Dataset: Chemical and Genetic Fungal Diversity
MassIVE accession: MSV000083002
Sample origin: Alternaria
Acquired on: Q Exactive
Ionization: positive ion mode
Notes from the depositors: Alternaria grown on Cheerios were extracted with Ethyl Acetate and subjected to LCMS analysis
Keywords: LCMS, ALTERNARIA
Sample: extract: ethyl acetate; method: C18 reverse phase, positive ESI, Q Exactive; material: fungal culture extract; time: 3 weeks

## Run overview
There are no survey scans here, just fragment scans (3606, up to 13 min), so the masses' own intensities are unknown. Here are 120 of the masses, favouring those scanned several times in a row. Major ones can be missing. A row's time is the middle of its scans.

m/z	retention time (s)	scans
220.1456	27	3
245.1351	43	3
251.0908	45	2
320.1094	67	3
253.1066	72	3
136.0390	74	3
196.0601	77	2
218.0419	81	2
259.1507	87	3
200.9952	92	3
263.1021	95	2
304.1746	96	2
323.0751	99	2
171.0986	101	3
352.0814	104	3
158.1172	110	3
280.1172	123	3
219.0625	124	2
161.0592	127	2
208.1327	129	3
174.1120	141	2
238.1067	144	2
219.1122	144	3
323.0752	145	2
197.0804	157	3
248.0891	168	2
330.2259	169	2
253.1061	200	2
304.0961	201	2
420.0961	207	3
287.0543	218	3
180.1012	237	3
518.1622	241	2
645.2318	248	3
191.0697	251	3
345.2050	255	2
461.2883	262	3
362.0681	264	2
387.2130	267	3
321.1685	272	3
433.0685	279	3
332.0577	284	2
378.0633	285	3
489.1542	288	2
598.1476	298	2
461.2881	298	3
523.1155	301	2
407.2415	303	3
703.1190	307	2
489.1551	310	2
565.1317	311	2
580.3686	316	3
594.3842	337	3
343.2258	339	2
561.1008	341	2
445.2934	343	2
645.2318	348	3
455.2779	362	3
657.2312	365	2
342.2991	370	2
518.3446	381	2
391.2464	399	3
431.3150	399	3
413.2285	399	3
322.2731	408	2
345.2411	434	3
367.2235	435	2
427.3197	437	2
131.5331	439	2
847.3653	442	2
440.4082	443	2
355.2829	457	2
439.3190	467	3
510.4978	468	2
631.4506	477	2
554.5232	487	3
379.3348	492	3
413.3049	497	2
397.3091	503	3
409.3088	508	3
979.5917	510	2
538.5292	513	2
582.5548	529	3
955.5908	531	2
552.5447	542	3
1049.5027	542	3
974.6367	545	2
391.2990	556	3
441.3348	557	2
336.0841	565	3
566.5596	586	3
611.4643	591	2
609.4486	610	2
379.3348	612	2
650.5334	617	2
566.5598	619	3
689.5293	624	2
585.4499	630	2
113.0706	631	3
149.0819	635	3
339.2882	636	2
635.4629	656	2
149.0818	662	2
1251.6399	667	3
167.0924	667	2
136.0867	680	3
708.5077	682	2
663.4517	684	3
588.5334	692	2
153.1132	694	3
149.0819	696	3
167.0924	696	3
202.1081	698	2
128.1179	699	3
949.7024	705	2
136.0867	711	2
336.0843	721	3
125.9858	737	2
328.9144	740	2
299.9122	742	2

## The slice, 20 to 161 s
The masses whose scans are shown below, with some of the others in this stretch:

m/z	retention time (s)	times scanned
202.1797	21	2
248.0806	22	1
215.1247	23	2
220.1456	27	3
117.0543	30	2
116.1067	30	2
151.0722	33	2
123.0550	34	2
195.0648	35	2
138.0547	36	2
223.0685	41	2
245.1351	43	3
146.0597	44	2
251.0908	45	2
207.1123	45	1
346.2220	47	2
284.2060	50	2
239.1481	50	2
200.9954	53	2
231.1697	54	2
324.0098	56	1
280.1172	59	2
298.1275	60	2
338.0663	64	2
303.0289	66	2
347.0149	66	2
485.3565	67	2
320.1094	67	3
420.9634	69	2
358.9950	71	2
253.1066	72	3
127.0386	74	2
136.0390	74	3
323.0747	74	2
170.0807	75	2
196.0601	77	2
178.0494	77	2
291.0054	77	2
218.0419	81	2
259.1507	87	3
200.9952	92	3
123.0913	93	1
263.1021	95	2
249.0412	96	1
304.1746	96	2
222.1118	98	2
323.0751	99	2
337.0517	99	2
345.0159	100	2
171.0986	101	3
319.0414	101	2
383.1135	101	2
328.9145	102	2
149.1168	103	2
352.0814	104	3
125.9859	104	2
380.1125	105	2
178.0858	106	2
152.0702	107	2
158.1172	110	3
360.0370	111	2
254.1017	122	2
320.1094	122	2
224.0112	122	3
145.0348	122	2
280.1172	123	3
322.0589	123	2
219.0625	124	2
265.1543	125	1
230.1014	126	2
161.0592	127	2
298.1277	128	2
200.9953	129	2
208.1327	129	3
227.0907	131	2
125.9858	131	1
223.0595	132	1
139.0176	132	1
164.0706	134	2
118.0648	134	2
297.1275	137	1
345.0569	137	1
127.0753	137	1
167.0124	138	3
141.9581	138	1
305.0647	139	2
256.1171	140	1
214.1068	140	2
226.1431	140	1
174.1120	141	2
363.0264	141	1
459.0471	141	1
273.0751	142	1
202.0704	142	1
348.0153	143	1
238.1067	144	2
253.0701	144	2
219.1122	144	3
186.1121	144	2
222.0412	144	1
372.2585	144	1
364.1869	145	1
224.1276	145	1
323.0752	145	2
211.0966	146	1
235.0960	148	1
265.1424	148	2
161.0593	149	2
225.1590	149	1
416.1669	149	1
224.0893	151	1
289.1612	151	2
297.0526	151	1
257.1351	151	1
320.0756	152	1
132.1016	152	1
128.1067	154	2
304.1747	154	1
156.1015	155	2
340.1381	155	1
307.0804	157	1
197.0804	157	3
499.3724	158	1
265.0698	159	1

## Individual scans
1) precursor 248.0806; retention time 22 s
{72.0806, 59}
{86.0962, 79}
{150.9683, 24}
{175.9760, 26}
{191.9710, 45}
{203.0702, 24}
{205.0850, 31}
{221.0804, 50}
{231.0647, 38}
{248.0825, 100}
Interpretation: By mass alone: 86.0962 C5H12N+, 72.0806 C4H10N+. Possible markers: 86.0962 (leucine or isoleucine immonium). No formula scored well. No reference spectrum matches.

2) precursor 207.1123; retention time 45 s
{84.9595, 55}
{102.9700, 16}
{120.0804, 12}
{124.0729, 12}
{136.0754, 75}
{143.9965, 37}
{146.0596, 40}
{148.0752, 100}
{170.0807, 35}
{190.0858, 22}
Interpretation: Likely formula C11H14N2O2 ([M+H]+, ion C11H15N2O2+).
Annotated peaks:
m/z 190.0858 C11H12NO2+
m/z 148.0752 C9H10NO+
m/z 146.0596 C9H8NO+
m/z 136.0754 C8H10NO+
m/z 120.0804 C8H10N+

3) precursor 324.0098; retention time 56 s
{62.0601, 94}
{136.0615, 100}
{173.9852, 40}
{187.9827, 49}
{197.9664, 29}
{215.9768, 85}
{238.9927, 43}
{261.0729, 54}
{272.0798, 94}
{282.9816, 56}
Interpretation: By mass alone: 62.0601 C2H8NO+. No formula scored well. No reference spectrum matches.

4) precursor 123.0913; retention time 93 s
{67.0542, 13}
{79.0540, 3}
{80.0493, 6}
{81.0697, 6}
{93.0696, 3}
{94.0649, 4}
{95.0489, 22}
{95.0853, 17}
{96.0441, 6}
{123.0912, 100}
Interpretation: Likely formula C7H10N2 ([M+H]+, ion C7H11N2+).

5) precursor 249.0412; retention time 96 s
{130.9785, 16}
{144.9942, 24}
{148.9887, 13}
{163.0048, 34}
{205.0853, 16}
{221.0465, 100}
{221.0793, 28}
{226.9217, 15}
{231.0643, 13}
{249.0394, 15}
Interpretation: Neutral losses: CO to 221.0465. No formula scored well. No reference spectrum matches.

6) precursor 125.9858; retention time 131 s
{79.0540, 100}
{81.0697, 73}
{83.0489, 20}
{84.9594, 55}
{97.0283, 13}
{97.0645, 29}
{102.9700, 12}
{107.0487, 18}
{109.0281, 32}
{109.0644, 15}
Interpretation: No formula scored well. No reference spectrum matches.

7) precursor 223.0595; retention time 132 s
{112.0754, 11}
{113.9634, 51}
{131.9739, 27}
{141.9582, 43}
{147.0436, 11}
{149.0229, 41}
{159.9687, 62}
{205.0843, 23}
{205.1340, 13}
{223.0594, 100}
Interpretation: Tentative composition C11H11O5+. Some main peaks are unassigned, so the spectrum may be mixed.

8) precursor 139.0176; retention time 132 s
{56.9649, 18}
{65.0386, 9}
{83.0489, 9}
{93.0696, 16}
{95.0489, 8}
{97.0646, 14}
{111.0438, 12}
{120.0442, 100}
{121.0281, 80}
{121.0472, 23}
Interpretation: By mass alone: 65.0386 C5H5+. No formula scored well. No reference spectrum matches.

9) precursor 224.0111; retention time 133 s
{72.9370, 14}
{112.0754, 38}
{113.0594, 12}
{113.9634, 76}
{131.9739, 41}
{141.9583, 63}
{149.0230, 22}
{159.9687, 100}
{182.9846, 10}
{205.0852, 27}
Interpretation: Likely iron adduct ion: FeC7H10N3O2+.

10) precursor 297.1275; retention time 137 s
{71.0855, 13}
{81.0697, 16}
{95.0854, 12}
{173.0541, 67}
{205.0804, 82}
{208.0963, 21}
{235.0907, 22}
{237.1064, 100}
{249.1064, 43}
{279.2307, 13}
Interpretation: Tentative composition C9H18N6NaO4+.
Ranked candidates for C9H18N6O4 [M+Na]+:
COCNc1nc(NCOC)nc(N(CO)CO)n1 (0.08)
COCN(COC)c1nc(N)nc(N(CO)CO)n1 (0.07)
COCN(CO)c1nc(N)nc(N(CO)COC)n1 (in silico) (0.07)
none of these (0.78)
Annotated peaks:
m/z 249.1064 C8H14N6NaO2+
m/z 237.1064 C7H14N6NaO2+
m/z 235.0907 C7H12N6NaO2+
m/z 205.0804 C6H10N6NaO+
m/z 71.0855 C5H11+

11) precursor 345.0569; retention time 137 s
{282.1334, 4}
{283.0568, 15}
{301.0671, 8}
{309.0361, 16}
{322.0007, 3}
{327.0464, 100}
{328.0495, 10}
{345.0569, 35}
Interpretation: Likely formula C15H14O8 ([M+Na]+, ion C15H14NaO8+).
Annotated peaks:
m/z 345.0569 C15H14NaO8+ (precursor)
m/z 327.0464 C15H12NaO7+
m/z 301.0671 C14H14NaO6+
m/z 283.0568 C14H12NaO5+

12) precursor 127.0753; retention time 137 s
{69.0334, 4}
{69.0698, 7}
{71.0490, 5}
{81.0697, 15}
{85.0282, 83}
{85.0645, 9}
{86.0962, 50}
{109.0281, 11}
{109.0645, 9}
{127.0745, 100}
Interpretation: Neutral losses: H2O to 109.0645, C2H2O to 85.0645, C3H6 to 85.0282, CH2O2 to 81.0697. By mass alone: 109.0645 C7H9O+, 85.0645 C5H9O+, 85.0282 C4H5O2+, 81.0697 C6H9+, 71.0490 C4H7O+, 69.0698 C5H9+, 69.0334 C4H5O+. No formula scored well. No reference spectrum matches.

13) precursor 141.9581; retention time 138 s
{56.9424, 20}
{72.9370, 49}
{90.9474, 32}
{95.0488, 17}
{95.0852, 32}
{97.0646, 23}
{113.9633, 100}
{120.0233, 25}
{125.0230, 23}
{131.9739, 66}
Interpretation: Likely iron adduct ion: FeC3H4NO2+. A better scan would help confirm this.

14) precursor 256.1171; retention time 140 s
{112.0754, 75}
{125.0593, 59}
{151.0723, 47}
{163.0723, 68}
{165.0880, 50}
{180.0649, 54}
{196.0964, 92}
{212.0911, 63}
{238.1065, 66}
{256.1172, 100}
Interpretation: Tentatively Rubrobramide, CC(C)CC12NC(=O)C3(O)C(=O)CC(C)(OC13)O2 (C12H17NO5, [M+H]+).
Ranked candidates for C12H17NO5 [M+H]+:
Rubrobramide, CC(C)CC12NC(=O)C3(O)C(=O)CC(C)(OC13)O2 (0.65)
CCC(C)C12NC(=O)C3(O)C(=O)CC(C)(OC31)O2 (0.07)
none of these (0.28)
Annotated peaks:
m/z 256.1172 C12H18NO5+ (precursor)
m/z 238.1065 C12H16NO4+
m/z 212.0911 C10H14NO4+
m/z 196.0964 C10H14NO3+
m/z 180.0649 C9H10NO3+
m/z 125.0593 C7H9O2+
m/z 112.0754 C6H10NO+

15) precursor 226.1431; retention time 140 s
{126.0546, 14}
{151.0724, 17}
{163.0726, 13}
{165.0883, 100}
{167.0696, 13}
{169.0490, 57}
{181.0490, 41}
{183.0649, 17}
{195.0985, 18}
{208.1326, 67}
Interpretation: The ion is C12H20NO3+. Some main peaks are unassigned, so the spectrum may be mixed.

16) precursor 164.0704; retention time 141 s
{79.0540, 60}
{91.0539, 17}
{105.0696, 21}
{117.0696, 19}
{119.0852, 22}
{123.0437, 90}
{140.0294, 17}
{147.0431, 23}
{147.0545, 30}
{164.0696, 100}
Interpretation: Tentative composition C9H10NO2+.
Annotated peaks:
m/z 164.0696 C9H10NO2+ (precursor)
m/z 147.0431 C9H7O2+
m/z 123.0437 C7H7O2+
m/z 105.0696 C8H9+
m/z 91.0539 C7H7+
m/z 79.0540 C6H7+

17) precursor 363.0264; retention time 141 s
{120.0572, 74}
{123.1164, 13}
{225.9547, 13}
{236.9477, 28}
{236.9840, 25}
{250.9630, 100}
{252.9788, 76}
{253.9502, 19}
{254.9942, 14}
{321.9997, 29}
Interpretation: Likely iron adduct ion: FeC14H15N2O6+.

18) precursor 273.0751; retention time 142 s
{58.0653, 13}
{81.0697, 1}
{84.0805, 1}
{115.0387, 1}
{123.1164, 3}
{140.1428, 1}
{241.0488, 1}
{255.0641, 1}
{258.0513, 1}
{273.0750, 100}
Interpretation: Tentative composition C15H13O5+.

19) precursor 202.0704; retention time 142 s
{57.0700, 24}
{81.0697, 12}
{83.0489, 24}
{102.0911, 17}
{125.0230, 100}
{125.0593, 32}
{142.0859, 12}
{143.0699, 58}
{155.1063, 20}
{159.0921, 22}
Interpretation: Tentative composition C8H12NO5+.
Annotated peaks:
m/z 143.0699 C7H11O3+
m/z 125.0593 C7H9O2+
m/z 125.0230 C6H5O3+
m/z 83.0489 C5H7O+
m/z 81.0697 C6H9+
m/z 57.0700 C4H9+

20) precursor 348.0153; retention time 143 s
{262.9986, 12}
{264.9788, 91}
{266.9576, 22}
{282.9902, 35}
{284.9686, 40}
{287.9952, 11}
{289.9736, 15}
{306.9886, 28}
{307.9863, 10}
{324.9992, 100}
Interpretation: Neutral losses: C2H4O2 to 287.9952. No formula scored well. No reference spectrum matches.

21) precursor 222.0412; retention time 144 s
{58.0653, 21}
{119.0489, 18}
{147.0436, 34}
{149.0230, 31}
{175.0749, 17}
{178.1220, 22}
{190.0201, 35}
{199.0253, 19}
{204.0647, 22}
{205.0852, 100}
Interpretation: No formula scored well. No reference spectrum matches.

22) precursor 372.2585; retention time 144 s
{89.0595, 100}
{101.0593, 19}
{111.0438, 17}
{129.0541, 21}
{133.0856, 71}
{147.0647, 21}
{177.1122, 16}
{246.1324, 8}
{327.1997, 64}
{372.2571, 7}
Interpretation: Likely formula C16H34O8 ([M+NH4]+, ion C16H38NO8+). Class: Organooxygen compounds. A better scan would help confirm this.
Ranked candidates for C16H34O8 [M+NH4]+:
CCOCCOCCOCCOCCOCCOCCOCCO (0.16)
none of these (0.84)
Annotated peaks:
m/z 372.2571 C16H38NO8+ (precursor)
m/z 327.1997 C14H31O8+
m/z 177.1122 C8H17O4+
m/z 147.0647 C6H11O4+
m/z 133.0856 C6H13O3+
m/z 129.0541 C6H9O3+
m/z 111.0438 C6H7O2+
m/z 101.0593 C5H9O2+
m/z 89.0595 C4H9O2+

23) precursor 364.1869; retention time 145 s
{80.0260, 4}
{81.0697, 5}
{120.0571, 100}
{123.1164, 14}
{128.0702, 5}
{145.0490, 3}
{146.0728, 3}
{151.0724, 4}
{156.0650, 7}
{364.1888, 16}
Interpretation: Likely formula C17H30ClNO5 ([M+H]+, ion C17H31ClNO5+).
Ranked candidates for C17H30ClNO5 [M+H]+:
CC1(C)CC(OC(=O)CCC(=O)OCCO)CC(C)(C)N1CCCl (in silico) (0.18)
none of these (0.82)
Annotated peaks:
m/z 364.1888 C17H31ClNO5+ (precursor)
m/z 156.0650 C7H10NO3+
m/z 128.0702 C6H10NO2+
m/z 123.1164 C9H15+
m/z 120.0571 C5H11ClN+
m/z 81.0697 C6H9+

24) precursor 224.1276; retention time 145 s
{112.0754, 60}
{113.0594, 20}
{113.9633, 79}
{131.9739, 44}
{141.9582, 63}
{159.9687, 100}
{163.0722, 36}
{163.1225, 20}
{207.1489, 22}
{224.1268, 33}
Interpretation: The ion is C12H18NO3+. A better scan would help confirm this. Some main peaks are unassigned, so the spectrum may be mixed.

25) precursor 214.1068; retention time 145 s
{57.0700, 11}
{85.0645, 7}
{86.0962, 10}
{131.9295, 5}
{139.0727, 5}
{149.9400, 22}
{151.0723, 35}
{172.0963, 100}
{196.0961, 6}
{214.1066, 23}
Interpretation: Likely formula C10H15NO4 ([M+H]+, ion C10H16NO4+).
Annotated peaks:
m/z 214.1066 C10H16NO4+ (precursor)
m/z 196.0961 C10H14NO3+
m/z 172.0963 C8H14NO3+
m/z 86.0962 C5H12N+
m/z 85.0645 C5H9O+
m/z 57.0700 C4H9+

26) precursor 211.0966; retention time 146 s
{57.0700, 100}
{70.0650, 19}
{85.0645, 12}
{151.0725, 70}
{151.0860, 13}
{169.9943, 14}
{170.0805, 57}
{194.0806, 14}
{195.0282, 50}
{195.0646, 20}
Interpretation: By mass alone: 85.0645 C5H9O+, 70.0650 C4H8N+, 57.0700 C4H9+. Possible markers: 70.0650 (proline immonium). No formula scored well. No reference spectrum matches.

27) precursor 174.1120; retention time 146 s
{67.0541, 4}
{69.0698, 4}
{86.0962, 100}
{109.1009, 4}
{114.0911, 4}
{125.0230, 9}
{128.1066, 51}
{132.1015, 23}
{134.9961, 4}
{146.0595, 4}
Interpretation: Tentatively N-acetyl-l-leucine, CC(=O)NC(CC(C)C)C(=O)O or a related isomer (C8H15NO3, [M+H]+).
Annotated peaks:
m/z 132.1015 C6H14NO2+
m/z 128.1066 C7H14NO+
m/z 86.0962 C5H12N+
m/z 69.0698 C5H9+
m/z 67.0541 C5H7+

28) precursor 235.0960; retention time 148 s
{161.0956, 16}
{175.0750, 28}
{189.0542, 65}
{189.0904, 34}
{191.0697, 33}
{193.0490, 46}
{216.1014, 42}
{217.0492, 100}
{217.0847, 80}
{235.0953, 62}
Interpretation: Likely formula C13H14O4 ([M+H]+, ion C13H15O4+).
Annotated peaks:
m/z 235.0953 C13H15O4+ (precursor)
m/z 217.0847 C13H13O3+
m/z 193.0490 C10H9O4+
m/z 191.0697 C11H11O3+
m/z 189.0904 C12H13O2+
m/z 189.0542 C11H9O3+
m/z 175.0750 C11H11O2+
m/z 161.0956 C11H13O+

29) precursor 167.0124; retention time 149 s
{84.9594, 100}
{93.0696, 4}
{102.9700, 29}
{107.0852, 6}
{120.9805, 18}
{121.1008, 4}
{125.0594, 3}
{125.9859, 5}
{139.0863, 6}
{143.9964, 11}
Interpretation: Reads as inorganic or metal-containing ion.

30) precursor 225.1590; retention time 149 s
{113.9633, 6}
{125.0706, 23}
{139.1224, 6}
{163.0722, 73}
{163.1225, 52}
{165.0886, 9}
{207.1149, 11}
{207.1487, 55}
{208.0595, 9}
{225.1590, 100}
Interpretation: Tentative composition C12H21N2O2+.
Annotated peaks:
m/z 225.1590 C12H21N2O2+ (precursor)
m/z 207.1487 C12H19N2O+
m/z 163.1225 C10H15N2+
m/z 139.1224 C8H15N2+
m/z 125.0706 C6H9N2O+

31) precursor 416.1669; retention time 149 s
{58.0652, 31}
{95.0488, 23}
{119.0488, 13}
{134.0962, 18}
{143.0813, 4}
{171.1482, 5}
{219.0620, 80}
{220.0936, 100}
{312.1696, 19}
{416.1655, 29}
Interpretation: Formula candidates: C20H27NNaO7+, score 0.68. If right, neutral C20H27NO7, [M+Na]+. If C20H27NNaO7+: assigned product ions: 220.0936 C10H15NNaO3+, 219.0620 C10H12NaO4+, 134.0962 C9H12N+, 119.0488 C8H7O+, 95.0488 C6H7O+, 58.0652 C3H8N+. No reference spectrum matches.

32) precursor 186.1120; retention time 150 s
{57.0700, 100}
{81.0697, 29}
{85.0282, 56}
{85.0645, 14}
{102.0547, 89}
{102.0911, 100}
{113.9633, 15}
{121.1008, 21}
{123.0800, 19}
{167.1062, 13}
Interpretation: Likely formula C9H15NO3 ([M+H]+, ion C9H16NO3+).
Ranked candidates for C9H15NO3 [M+H]+:
CC(=O)CC(=O)NC(=O)CC(C)C (in silico) (0.07)
2-methyl-N-(3-oxobutanoyl)butanamide, CCC(C)C(=O)NC(=O)CC(C)=O (0.06)
N-(3-oxobutanoyl)pentanamide, CCCCC(=O)NC(=O)CC(C)=O (0.04)
none of these (0.83)
Annotated peaks:
m/z 123.0800 C8H11O+
m/z 102.0911 C5H12NO+
m/z 102.0547 C4H8NO2+
m/z 85.0645 C5H9O+
m/z 85.0282 C4H5O2+
m/z 81.0697 C6H9+
m/z 57.0700 C4H9+

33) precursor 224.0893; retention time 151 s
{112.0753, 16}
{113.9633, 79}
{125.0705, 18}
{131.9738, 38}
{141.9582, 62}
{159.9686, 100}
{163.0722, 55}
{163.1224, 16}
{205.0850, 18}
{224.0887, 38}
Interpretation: By mass alone: 112.0753 C6H10NO+. No formula scored well. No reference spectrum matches.

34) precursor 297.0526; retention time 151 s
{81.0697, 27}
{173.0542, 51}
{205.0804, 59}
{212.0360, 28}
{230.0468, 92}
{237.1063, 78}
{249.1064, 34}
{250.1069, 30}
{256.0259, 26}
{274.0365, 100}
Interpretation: By mass alone: 81.0697 C6H9+. No formula scored well. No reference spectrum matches.

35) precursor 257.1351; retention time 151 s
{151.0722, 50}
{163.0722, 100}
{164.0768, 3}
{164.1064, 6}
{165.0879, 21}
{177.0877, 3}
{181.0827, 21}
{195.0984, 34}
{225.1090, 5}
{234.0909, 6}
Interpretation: By mass alone: 164.1064 C10H14NO+. Formula candidates: C11H22NaO5+, score 0.11. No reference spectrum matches.

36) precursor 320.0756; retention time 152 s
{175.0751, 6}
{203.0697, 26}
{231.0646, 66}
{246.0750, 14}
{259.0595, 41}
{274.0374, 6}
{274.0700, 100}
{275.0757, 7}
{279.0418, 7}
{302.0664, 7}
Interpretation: Likely formula C15H13NO7 ([M+H]+, ion C15H14NO7+).
Annotated peaks:
m/z 274.0700 C14H12NO5+
m/z 259.0595 C14H11O5+
m/z 246.0750 C13H12NO4+
m/z 231.0646 C13H11O4+
m/z 203.0697 C12H11O3+
m/z 175.0751 C11H11O2+

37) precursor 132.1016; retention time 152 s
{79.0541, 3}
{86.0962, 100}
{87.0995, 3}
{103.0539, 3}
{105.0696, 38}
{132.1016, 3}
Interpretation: Likely formula C6H13NO2 ([M+H]+, ion C6H14NO2+). Class: Carboxylic acids and derivatives.
Ranked candidates for C6H13NO2 [M+H]+:
Leucine, CC(C)CC(N)C(=O)O (0.15)
Isoleucine, CCC(C)C(N)C(=O)O (0.04)
Norleucine, CCCCC(N)C(=O)O (0.04)
none of these (0.77)
Annotated peaks:
m/z 132.1016 C6H14NO2+ (precursor)
m/z 86.0962 C5H12N+

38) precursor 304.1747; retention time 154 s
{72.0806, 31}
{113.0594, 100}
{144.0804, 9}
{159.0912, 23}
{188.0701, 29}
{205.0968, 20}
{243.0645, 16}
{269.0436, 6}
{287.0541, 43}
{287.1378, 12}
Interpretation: The ion is C14H26NO6+.
Annotated peaks:
m/z 188.0701 C11H10NO2+
m/z 113.0594 C6H9O2+

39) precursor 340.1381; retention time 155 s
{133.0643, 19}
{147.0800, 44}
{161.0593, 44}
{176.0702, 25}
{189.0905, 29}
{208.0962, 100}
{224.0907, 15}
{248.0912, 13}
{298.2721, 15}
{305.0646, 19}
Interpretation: Likely formula C16H21NO7 ([M+H]+, ion C16H22NO7+).
Annotated peaks:
m/z 248.0912 C13H14NO4+
m/z 224.0907 C11H14NO4+
m/z 208.0962 C11H14NO3+
m/z 189.0905 C12H13O2+
m/z 176.0702 C10H10NO2+
m/z 161.0593 C10H9O2+
m/z 147.0800 C10H11O+
m/z 133.0643 C9H9O+

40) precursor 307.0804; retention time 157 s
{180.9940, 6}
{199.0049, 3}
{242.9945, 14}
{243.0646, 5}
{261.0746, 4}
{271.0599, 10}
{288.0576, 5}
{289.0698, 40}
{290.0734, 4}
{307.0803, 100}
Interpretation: Likely formula C15H14O7 ([M+H]+, ion C15H15O7+).
Annotated peaks:
m/z 307.0803 C15H15O7+ (precursor)
m/z 289.0698 C15H13O6+
m/z 271.0599 C15H11O5+
m/z 261.0746 C14H13O5+
m/z 243.0646 C14H11O4+

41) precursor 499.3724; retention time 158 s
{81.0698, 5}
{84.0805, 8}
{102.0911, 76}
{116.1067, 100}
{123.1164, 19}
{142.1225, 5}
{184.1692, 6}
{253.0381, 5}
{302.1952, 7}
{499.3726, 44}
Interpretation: Likely formula C27H50N2O6 ([M+H]+, ion C27H51N2O6+).
Annotated peaks:
m/z 499.3726 C27H51N2O6+ (precursor)
m/z 302.1952 C15H28NO5+
m/z 184.1692 C11H22NO+
m/z 142.1225 C8H16NO+
m/z 123.1164 C9H15+
m/z 116.1067 C6H14NO+
m/z 102.0911 C5H12NO+
m/z 84.0805 C5H10N+
m/z 81.0698 C6H9+

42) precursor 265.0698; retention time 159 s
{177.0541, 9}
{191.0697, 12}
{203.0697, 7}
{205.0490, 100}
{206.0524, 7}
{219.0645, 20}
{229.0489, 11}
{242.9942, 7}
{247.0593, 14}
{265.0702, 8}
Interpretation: Likely formula C13H12O6 ([M+H]+, ion C13H13O6+).
Annotated peaks:
m/z 265.0702 C13H13O6+ (precursor)
m/z 247.0593 C13H11O5+
m/z 229.0489 C13H9O4+
m/z 219.0645 C12H11O4+
m/z 205.0490 C11H9O4+
m/z 203.0697 C12H11O3+
m/z 191.0697 C11H11O3+
m/z 177.0541 C10H9O3+

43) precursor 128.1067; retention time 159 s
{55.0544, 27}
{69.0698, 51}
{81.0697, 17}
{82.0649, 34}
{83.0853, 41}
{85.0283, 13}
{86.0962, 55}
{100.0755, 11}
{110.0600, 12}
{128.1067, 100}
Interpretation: The ion is C7H14NO+.
Ranked candidates:
3-Amino-5-methylhexanoic acid, CC(C)CC(N)CC(=O)O as [M+H-H2O]+ (0.24)
4-butylazetidin-2-one, CCCCC1CC(=O)N1 as [M+H]+ (0.05)
3-Amino-4-methylhexanoic acid, CCC(C)C(N)CC(=O)O as [M+H-H2O]+ (0.04)
4-(2-methylpropyl)azetidin-2-one, CC(C)CC1CC(=O)N1 as [M+H]+ (0.03)
none of these (0.64)
Annotated peaks:
m/z 128.1067 C7H14NO+ (precursor)
m/z 100.0755 C5H10NO+
m/z 86.0962 C5H12N+
m/z 83.0853 C6H11+
m/z 82.0649 C5H8N+
m/z 81.0697 C6H9+
m/z 69.0698 C5H9+
m/z 55.0544 C4H7+

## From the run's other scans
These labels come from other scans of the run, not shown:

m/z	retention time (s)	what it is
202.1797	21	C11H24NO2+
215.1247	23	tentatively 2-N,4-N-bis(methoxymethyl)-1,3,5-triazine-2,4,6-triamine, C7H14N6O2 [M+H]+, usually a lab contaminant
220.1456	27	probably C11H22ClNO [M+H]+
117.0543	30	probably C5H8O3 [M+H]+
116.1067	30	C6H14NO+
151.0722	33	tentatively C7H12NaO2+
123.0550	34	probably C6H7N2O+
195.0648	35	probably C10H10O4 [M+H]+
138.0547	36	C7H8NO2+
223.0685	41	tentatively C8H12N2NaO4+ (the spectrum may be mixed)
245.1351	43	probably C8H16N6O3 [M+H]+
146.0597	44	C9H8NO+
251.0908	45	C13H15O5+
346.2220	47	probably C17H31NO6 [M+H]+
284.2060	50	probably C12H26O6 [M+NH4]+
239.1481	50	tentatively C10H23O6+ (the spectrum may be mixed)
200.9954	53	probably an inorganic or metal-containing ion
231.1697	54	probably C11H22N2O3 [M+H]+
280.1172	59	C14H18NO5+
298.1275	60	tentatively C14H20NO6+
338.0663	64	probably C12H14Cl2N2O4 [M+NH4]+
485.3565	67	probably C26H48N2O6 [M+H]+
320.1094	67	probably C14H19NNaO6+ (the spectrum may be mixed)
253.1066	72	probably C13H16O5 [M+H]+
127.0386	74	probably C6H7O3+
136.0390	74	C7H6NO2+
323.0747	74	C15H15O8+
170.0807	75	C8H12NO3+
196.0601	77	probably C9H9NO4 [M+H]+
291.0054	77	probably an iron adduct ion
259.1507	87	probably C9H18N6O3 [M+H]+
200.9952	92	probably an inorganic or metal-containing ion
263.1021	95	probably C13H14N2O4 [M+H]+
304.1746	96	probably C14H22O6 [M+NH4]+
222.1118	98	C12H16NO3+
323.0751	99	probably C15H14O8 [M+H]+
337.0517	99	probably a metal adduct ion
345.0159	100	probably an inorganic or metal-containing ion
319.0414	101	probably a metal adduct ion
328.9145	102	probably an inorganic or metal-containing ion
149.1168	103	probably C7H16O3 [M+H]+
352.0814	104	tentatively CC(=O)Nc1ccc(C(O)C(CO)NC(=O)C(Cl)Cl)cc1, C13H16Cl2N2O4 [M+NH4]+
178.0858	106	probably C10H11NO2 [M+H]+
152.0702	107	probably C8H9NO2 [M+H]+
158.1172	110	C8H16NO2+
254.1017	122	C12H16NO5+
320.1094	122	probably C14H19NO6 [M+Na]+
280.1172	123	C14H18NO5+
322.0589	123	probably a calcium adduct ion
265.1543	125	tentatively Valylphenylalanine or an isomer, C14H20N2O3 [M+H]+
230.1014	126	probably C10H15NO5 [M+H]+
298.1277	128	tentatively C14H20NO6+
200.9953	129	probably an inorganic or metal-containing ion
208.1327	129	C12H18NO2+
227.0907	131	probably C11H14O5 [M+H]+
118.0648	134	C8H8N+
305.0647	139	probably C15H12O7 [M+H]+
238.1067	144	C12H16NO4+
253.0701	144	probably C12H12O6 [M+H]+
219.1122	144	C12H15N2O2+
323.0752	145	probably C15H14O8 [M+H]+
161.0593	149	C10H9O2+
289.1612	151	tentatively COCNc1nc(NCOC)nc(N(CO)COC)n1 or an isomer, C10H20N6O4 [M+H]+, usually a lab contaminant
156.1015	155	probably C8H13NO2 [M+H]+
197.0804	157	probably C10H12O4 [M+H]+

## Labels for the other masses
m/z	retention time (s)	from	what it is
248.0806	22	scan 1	unassigned
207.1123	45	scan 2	probably C11H14N2O2 [M+H]+
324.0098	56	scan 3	unassigned
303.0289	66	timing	probably [M+H-H2O]+ of the molecule that gives 338.0663 (C12H14Cl2N2O4)
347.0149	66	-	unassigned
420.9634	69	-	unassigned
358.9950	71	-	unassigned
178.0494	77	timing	probably [M+H-H2O]+ of the molecule that gives 196.0601 (C9H9NO4)
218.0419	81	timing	probably [M+Na]+ of the molecule that gives 196.0601 (C9H9NO4)
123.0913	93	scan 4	probably C7H10N2 [M+H]+
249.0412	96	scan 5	unassigned
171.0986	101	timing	probably [M+Na]+ of the molecule that gives 149.1168 (C7H16O3)
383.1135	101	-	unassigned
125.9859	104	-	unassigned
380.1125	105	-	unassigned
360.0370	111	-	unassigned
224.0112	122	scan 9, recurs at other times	probably an iron adduct ion (perhaps background, or a peak's tail)
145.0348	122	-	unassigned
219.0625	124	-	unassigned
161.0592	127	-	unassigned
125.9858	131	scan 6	unassigned
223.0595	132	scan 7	tentatively C11H11O5+ (the spectrum may be mixed)
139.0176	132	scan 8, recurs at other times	unassigned (perhaps background, or a peak's tail)
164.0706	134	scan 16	tentatively C9H10NO2+
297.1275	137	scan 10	tentatively C9H18N6NaO4+
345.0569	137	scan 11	probably C15H14O8 [M+Na]+
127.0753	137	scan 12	unassigned
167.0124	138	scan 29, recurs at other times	probably an inorganic or metal-containing ion (perhaps background, or a peak's tail)
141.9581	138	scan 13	probably an iron adduct ion
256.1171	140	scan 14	tentatively Rubrobramide, C12H17NO5 [M+H]+
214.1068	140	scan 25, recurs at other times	probably C10H15NO4 [M+H]+ (perhaps background, or a peak's tail)
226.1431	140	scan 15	probably C12H20NO3+ (the spectrum may be mixed)
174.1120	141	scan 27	tentatively N-acetyl-l-leucine or an isomer, C8H15NO3 [M+H]+
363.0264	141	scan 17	probably an iron adduct ion
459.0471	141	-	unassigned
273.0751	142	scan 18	tentatively C15H13O5+
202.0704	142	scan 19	tentatively C8H12NO5+
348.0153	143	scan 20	unassigned
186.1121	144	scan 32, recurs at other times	probably C9H15NO3 [M+H]+ (perhaps background, or a peak's tail)
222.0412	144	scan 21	unassigned
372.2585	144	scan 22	probably C16H34O8 [M+NH4]+
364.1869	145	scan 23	probably C17H30ClNO5 [M+H]+
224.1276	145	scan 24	probably C12H18NO3+ (the spectrum may be mixed)
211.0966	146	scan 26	unassigned
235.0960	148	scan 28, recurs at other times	probably C13H14O4 [M+H]+ (perhaps background, or a peak's tail)
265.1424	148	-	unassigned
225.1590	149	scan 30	tentatively C12H21N2O2+
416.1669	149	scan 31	unassigned
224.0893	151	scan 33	unassigned
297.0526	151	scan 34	unassigned
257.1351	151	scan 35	unassigned
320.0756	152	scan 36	probably C15H13NO7 [M+H]+
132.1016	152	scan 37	probably C6H13NO2 [M+H]+
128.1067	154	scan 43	C7H14NO+
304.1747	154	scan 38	C14H26NO6+
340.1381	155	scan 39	probably C16H21NO7 [M+H]+
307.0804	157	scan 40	probably C15H14O7 [M+H]+
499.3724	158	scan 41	probably C27H50N2O6 [M+H]+
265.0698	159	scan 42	probably C13H12O6 [M+H]+

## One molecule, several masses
- At 64 s, 2 masses probably come from one molecule, C12H14Cl2N2O4: 338.0663 [M+NH4]+ and 303.0289 [M+H-H2O]+.
- At 77 s, 3 masses probably come from one molecule, C9H9NO4: 196.0601 [M+H]+, 218.0419 [M+Na]+ and 178.0494 [M+H-H2O]+.
- At 103 s, 2 masses probably come from one molecule, C7H16O3: 149.1168 [M+H]+ and 171.0986 [M+Na]+.